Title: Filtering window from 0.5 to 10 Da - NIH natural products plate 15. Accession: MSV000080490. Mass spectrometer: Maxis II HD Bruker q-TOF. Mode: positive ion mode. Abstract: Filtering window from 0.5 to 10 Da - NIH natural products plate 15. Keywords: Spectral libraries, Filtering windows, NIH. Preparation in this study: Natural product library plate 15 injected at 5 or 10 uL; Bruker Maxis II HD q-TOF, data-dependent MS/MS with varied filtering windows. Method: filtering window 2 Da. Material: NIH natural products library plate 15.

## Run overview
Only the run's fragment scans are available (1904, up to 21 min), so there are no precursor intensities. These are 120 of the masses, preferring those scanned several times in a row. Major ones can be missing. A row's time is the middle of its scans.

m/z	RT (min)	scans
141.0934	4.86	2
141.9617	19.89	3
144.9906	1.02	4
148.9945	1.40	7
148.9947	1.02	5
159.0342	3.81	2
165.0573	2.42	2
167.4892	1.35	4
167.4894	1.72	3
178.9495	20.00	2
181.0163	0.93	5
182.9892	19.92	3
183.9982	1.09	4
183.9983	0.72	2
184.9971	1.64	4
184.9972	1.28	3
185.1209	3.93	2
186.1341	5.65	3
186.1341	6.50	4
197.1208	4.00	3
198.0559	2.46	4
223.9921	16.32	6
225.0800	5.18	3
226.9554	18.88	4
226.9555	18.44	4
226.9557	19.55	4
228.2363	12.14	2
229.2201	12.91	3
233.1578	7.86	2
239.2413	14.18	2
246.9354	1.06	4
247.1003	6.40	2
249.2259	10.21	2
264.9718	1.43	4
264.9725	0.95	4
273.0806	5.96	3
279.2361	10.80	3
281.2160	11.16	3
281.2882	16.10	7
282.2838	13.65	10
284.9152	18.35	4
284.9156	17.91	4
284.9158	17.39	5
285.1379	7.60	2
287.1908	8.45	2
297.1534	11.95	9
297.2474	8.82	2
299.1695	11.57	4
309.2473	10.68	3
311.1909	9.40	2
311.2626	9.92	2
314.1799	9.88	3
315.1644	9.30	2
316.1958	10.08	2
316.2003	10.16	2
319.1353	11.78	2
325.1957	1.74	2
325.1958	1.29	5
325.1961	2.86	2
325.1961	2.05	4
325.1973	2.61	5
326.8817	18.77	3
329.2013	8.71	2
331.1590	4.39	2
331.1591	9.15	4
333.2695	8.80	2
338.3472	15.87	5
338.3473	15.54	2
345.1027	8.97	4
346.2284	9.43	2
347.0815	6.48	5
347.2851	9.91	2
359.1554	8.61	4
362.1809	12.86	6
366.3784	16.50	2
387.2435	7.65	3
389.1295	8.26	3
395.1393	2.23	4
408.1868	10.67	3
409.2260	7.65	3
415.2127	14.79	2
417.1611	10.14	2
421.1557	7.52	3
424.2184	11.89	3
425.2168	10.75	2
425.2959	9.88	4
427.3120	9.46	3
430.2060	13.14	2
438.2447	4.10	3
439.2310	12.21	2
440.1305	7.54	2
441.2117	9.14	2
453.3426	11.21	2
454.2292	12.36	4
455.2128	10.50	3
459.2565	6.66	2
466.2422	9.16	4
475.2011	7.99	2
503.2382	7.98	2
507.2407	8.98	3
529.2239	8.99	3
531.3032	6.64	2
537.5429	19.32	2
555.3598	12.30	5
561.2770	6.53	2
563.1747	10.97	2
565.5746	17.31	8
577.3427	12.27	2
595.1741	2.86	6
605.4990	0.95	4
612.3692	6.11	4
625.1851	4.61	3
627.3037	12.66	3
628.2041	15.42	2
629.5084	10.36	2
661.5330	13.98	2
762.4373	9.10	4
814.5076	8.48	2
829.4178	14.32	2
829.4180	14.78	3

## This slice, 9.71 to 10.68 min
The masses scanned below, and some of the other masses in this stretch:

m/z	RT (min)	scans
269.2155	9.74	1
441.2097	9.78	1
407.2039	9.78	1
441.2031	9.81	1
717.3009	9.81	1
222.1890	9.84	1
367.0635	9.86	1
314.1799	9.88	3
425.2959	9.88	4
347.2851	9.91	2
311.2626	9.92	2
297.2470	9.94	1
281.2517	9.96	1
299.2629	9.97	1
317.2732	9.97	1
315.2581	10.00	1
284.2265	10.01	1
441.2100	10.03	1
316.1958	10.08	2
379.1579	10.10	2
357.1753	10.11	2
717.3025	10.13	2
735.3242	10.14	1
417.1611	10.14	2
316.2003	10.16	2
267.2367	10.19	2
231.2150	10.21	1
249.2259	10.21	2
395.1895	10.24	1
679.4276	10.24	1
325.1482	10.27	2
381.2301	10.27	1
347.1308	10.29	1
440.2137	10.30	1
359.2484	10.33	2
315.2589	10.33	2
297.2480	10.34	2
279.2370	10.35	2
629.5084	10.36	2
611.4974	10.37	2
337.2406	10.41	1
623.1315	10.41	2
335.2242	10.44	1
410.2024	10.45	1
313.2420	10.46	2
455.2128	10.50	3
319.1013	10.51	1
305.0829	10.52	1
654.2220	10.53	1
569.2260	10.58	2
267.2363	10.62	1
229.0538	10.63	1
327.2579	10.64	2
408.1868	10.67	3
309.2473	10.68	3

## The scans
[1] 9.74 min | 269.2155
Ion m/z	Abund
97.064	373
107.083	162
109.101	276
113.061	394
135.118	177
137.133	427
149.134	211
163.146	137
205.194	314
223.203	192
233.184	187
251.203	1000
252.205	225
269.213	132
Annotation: Mass differences fit H2O to 251.203. Formula: undetermined. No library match.

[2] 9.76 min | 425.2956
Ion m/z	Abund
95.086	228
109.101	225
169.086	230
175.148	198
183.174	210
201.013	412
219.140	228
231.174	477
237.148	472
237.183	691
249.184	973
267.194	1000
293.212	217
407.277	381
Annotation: Tentative composition C24H41O6+. A better scan would help confirm this.

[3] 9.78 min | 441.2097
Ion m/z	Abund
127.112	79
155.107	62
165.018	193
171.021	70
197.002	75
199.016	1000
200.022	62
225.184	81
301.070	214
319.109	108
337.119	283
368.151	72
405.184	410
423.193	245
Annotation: Fragment formulas: 423.193 C23H32ClO5+, 405.184 C23H30ClO4+, 337.119 C18H22ClO4+, 199.016 C9H8ClO3+. Likely formula C23H33ClO6 ([M+H]+, ion C23H34ClO6+).

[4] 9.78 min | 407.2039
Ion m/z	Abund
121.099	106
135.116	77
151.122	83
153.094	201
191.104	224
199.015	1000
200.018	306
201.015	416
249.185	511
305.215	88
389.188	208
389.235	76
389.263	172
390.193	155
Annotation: [M+H]+ of C23H31ClO4; a weak lead is Ilicicolin C, CC(=CCc1c(O)c(Cl)c(C)c(C=O)c1O)CCC1(C)C(C)CCC(=O)C1C or something close to it. A better scan would help confirm this.
Candidates, with the chance of each:
Ilicicolin C, CC(=CCc1c(O)c(Cl)c(C)c(C=O)c1O)CCC1(C)C(C)CCC(=O)C1C as [M+H]+: 0.21
LL-Z1272alpha epoxide, CC(=CCc1c(O)c(Cl)c(C)c(C=O)c1O)CCC=C(C)CCC1OC1(C)C as [M+H]+: 0.16
C=C1CCC(O)C(C)(C)C1CCC(C)=CCc1c(O)c(Cl)c(C)c(C=O)c1O as [M+H]+: 0.07
C=C(C)C(O)CCC(C)=CCCC(C)=CCc1c(O)c(Cl)c(C)c(C=O)c1O as [M+H]+: 0.03
Chlorocylindrocarpol, CC(=CCc1c(O)c(Cl)c(C)c(C=O)c1O)CCC=C(C)CCC(O)C(C)(C)O as [M+H-H2O]+: 0.03
other: 0.50

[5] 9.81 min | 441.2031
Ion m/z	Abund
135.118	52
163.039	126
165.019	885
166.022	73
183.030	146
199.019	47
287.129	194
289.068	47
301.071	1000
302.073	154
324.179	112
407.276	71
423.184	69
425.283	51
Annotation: The ion is C23H34ClO6+. A better scan would help confirm this.

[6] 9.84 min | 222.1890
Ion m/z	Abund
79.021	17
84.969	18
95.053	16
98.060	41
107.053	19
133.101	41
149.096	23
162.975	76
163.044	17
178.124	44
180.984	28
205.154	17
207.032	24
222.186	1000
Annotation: Formula: undetermined. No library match.

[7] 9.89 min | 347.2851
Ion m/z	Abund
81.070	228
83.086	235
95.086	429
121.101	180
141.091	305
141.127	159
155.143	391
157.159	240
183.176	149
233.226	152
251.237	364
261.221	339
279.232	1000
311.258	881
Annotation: Low-mass fragments fit 121.101 C9H13+, 95.086 C7H11+, 83.086 C6H11+, 81.070 C6H9+. Formula: undetermined. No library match.

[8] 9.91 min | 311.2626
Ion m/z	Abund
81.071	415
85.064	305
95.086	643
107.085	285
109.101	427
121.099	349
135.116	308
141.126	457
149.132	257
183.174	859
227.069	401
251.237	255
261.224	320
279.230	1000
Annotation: Low-mass fragments fit 95.086 C7H11+, 81.071 C6H9+. Formula: undetermined. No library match.

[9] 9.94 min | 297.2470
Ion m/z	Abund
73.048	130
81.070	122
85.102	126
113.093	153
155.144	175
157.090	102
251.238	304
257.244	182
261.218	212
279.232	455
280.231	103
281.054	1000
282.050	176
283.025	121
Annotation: Low-mass fragments fit 85.102 C6H13+, 81.070 C6H9+. Formula: undetermined. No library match.

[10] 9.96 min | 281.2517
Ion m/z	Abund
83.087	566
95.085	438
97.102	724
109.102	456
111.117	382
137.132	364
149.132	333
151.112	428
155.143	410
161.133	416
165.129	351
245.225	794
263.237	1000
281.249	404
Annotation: Assigned ions: 263.237 C18H31O+, 245.225 C18H29+. A weak lead: FA 18:2, C18H32O2, [M+H]+.

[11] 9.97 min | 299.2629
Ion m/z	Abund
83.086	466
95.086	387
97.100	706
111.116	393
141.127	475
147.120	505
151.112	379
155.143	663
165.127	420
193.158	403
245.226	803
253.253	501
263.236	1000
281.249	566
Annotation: Peaks explained: 281.249 C18H33O2+, 263.236 C18H31O+, 253.253 C17H33O+, 245.226 C18H29+, 155.143 C10H19O+, 97.100 C7H13+. Tentative composition C18H35O3+.

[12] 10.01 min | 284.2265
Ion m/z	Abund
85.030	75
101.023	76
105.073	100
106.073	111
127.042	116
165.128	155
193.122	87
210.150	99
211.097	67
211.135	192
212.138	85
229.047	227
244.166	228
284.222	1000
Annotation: Formula: undetermined. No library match.

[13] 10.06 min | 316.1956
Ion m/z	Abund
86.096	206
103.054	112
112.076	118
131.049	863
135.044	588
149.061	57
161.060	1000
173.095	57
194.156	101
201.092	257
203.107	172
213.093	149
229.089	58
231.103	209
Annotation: Assigned ions: 161.060 C10H9O2+, 135.044 C8H7O2+, 131.049 C9H7O+. Likely formula C19H25NO3 ([M+H]+, ion C19H26NO3+).

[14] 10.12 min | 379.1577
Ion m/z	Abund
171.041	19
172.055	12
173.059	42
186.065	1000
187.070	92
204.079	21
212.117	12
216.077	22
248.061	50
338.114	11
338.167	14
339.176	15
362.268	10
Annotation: [M+Na]+ of C21H24O5; best candidate, uncertain: C=CCc1ccc(OC(C)C(=O)c2ccc(OC)c(OC)c2)c(OC)c1. Likely class: Organooxygen compounds.
Candidates for C21H24O5 [M+Na]+, with the chance of each:
C=CCc1ccc(OC(C)C(=O)c2ccc(OC)c(OC)c2)c(OC)c1: 0.61
other: 0.39

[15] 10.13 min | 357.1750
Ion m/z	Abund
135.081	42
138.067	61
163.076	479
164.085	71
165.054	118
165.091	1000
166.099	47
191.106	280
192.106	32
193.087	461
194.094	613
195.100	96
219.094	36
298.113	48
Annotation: Elutes with scan 14, and the two masses fit one molecule, C21H24O5, as [M+Na]+ there and [M+H]+ here. The ion is then C21H25O5+.
Candidates, with the chance of each:
C=CCc1cc(OC)c(OC(C)C(O)c2ccc(O)c(OC)c2)c(OC)c1 as [M+H-H2O]+: 0.10
C=CCc1ccc(OC(C)C(=O)c2ccc(OC)c(OC)c2)c(OC)c1 as [M+H]+: 0.04
other: 0.86

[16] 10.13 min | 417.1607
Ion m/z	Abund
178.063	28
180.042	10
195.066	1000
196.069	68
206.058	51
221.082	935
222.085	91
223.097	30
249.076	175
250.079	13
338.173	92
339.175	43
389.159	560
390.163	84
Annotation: Fragment formulas: 221.082 C12H13O4+, 195.066 C10H11O4+. Tentative composition C22H25O8+.

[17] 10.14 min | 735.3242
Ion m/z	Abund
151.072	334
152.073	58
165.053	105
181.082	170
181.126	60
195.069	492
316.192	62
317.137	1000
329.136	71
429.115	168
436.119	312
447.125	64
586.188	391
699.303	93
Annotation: Tentative composition C42H48NaO10+. This ion alone may not settle the call.

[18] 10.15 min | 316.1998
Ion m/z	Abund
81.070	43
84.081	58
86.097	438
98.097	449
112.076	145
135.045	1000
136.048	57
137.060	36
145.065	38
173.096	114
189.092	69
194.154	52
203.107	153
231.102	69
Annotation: Low-mass fragments fit 98.097 C6H12N+, 86.097 C5H12N+, 84.081 C5H10N+. Formula: undetermined. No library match.

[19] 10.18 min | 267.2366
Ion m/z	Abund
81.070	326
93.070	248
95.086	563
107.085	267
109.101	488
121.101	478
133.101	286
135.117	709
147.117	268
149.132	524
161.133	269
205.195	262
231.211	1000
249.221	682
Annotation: Formula: undetermined. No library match.

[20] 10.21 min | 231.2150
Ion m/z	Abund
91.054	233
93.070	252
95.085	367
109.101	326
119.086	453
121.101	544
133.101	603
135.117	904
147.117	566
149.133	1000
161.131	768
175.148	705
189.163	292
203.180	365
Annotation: Formula: undetermined. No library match.

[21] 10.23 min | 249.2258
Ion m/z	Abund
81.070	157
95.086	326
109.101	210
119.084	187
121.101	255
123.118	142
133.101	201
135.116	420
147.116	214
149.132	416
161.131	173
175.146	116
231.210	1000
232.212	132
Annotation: Formula: undetermined. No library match.

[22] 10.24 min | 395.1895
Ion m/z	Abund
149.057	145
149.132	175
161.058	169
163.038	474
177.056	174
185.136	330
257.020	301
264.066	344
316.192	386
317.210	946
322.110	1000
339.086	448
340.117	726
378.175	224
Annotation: Formula: undetermined. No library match.

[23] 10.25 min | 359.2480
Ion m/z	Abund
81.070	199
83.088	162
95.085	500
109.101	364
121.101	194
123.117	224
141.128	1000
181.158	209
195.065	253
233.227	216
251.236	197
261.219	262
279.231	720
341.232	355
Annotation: Low-mass fragments fit 123.117 C9H15+, 121.101 C9H13+, 81.070 C6H9+. Formula: undetermined. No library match.

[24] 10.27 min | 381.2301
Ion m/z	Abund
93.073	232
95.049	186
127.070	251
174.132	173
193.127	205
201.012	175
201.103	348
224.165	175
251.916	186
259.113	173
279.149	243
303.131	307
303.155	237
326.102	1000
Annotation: Tentative composition C19H34NaO6+. This ion alone may not settle the call.

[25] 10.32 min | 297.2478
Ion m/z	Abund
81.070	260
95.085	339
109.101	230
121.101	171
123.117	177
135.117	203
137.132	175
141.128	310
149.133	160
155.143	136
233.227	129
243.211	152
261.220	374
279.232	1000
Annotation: Low-mass fragments fit 95.085 C7H11+, 81.070 C6H9+. Formula: undetermined. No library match.

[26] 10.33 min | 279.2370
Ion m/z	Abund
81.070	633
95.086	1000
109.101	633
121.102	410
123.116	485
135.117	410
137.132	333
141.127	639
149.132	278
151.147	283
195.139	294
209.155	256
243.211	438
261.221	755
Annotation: Formula: undetermined. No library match.

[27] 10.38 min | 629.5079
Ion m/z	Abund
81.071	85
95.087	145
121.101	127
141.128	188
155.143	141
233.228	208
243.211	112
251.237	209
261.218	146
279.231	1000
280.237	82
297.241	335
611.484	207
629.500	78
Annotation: Tentative composition C36H69O8+. A better scan would help confirm this.

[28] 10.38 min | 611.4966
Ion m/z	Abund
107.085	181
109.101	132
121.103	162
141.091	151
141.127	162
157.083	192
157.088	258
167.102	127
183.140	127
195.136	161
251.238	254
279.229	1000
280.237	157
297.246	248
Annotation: Formula: undetermined. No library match.

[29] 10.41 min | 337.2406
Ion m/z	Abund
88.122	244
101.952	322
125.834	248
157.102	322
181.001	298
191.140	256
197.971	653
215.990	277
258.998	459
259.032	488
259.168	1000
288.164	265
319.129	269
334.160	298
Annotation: Formula: undetermined. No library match.

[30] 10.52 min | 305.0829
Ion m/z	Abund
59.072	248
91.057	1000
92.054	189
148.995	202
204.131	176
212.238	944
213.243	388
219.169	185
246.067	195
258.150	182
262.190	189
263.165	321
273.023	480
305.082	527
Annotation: Tentative composition C17H14NaO4+. This ion alone may not settle the call.

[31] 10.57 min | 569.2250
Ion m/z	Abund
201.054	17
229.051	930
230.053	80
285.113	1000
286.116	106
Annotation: Tentative composition C34H33O8+. A better scan would help confirm this.

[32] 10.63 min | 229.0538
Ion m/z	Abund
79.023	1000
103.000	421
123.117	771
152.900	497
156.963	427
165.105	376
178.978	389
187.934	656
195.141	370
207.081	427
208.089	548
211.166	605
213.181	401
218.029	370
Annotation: Formula: undetermined. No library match.

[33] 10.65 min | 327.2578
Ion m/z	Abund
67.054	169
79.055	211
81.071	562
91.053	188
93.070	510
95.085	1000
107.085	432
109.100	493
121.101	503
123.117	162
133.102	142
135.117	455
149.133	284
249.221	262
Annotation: Tentative composition C19H35O4+. A better scan would help confirm this.
Candidates for C19H34O4 [M+H]+, with the chance of each:
Avocadyne Acetate, C#CCCCCCCCCCCCC(O)CC(O)COC(C)=O: 0.27
1,2-dihydroxyheptadec-16-yn-4-yl acetate, C#CCCCCCCCCCCCC(CC(O)CO)OC(C)=O: 0.04
other: 0.69

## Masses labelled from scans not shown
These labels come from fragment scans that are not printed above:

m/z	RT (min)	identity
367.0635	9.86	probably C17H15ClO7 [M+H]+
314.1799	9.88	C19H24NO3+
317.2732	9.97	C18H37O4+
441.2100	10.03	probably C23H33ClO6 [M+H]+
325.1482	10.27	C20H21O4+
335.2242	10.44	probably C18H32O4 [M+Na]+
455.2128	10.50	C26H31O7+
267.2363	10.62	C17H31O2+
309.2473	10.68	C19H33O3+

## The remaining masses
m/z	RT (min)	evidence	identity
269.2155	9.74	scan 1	unknown
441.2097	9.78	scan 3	probably C23H33ClO6 [M+H]+
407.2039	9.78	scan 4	tentatively Ilicicolin C or an isomer, C23H31ClO4 [M+H]+
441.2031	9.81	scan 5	probably C23H34ClO6+
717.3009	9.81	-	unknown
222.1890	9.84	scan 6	unknown
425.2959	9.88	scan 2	tentatively C24H41O6+
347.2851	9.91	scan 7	unknown
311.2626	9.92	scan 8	unknown
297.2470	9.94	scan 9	unknown
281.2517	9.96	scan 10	tentatively FA 18:2, C18H32O2 [M+H]+
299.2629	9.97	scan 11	tentatively C18H35O3+
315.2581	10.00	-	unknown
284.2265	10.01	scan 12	unknown
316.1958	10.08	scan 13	probably C19H25NO3 [M+H]+
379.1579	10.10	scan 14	tentatively C=CCc1ccc(OC(C)C(=O)c2ccc(OC)c(OC)c2)c(OC)c1, C21H24O5 [M+Na]+
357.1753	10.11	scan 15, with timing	probably [M+H]+ of the molecule that gives 379.1579 (tentatively C=CCc1ccc(OC(C)C(=O)c2ccc(OC)c(OC)c2)c(OC)c1)
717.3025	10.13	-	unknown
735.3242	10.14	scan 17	tentatively C42H48NaO10+
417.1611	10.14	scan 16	tentatively C22H25O8+
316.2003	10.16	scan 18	unknown
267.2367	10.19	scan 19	unknown
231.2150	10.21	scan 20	unknown
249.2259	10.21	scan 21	unknown
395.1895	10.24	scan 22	unknown
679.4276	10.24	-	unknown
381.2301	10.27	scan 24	tentatively C19H34NaO6+
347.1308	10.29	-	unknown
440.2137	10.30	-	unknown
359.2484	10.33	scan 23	unknown
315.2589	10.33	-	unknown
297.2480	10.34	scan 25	unknown
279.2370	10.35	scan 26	unknown
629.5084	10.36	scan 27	tentatively C36H69O8+
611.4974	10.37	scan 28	unknown
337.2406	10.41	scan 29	unknown
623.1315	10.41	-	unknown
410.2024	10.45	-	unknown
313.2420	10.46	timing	probably [M+H]+ of the molecule that gives 335.2242 (C18H32O4)
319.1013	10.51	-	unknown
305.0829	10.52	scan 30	tentatively C17H14NaO4+
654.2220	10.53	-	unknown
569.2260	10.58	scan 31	tentatively C34H33O8+
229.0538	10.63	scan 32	unknown
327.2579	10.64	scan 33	tentatively C19H35O4+
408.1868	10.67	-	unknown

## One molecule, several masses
- At 10.10 min, 2 masses probably come from one molecule, tentatively C=CCc1ccc(OC(C)C(=O)c2ccc(OC)c(OC)c2)c(OC)c1 (C21H24O5): 379.1579 [M+Na]+ and 357.1753 [M+H]+.
- At 10.44 min, 2 masses probably come from one molecule, C18H32O4: 335.2242 [M+Na]+ and 313.2420 [M+H]+.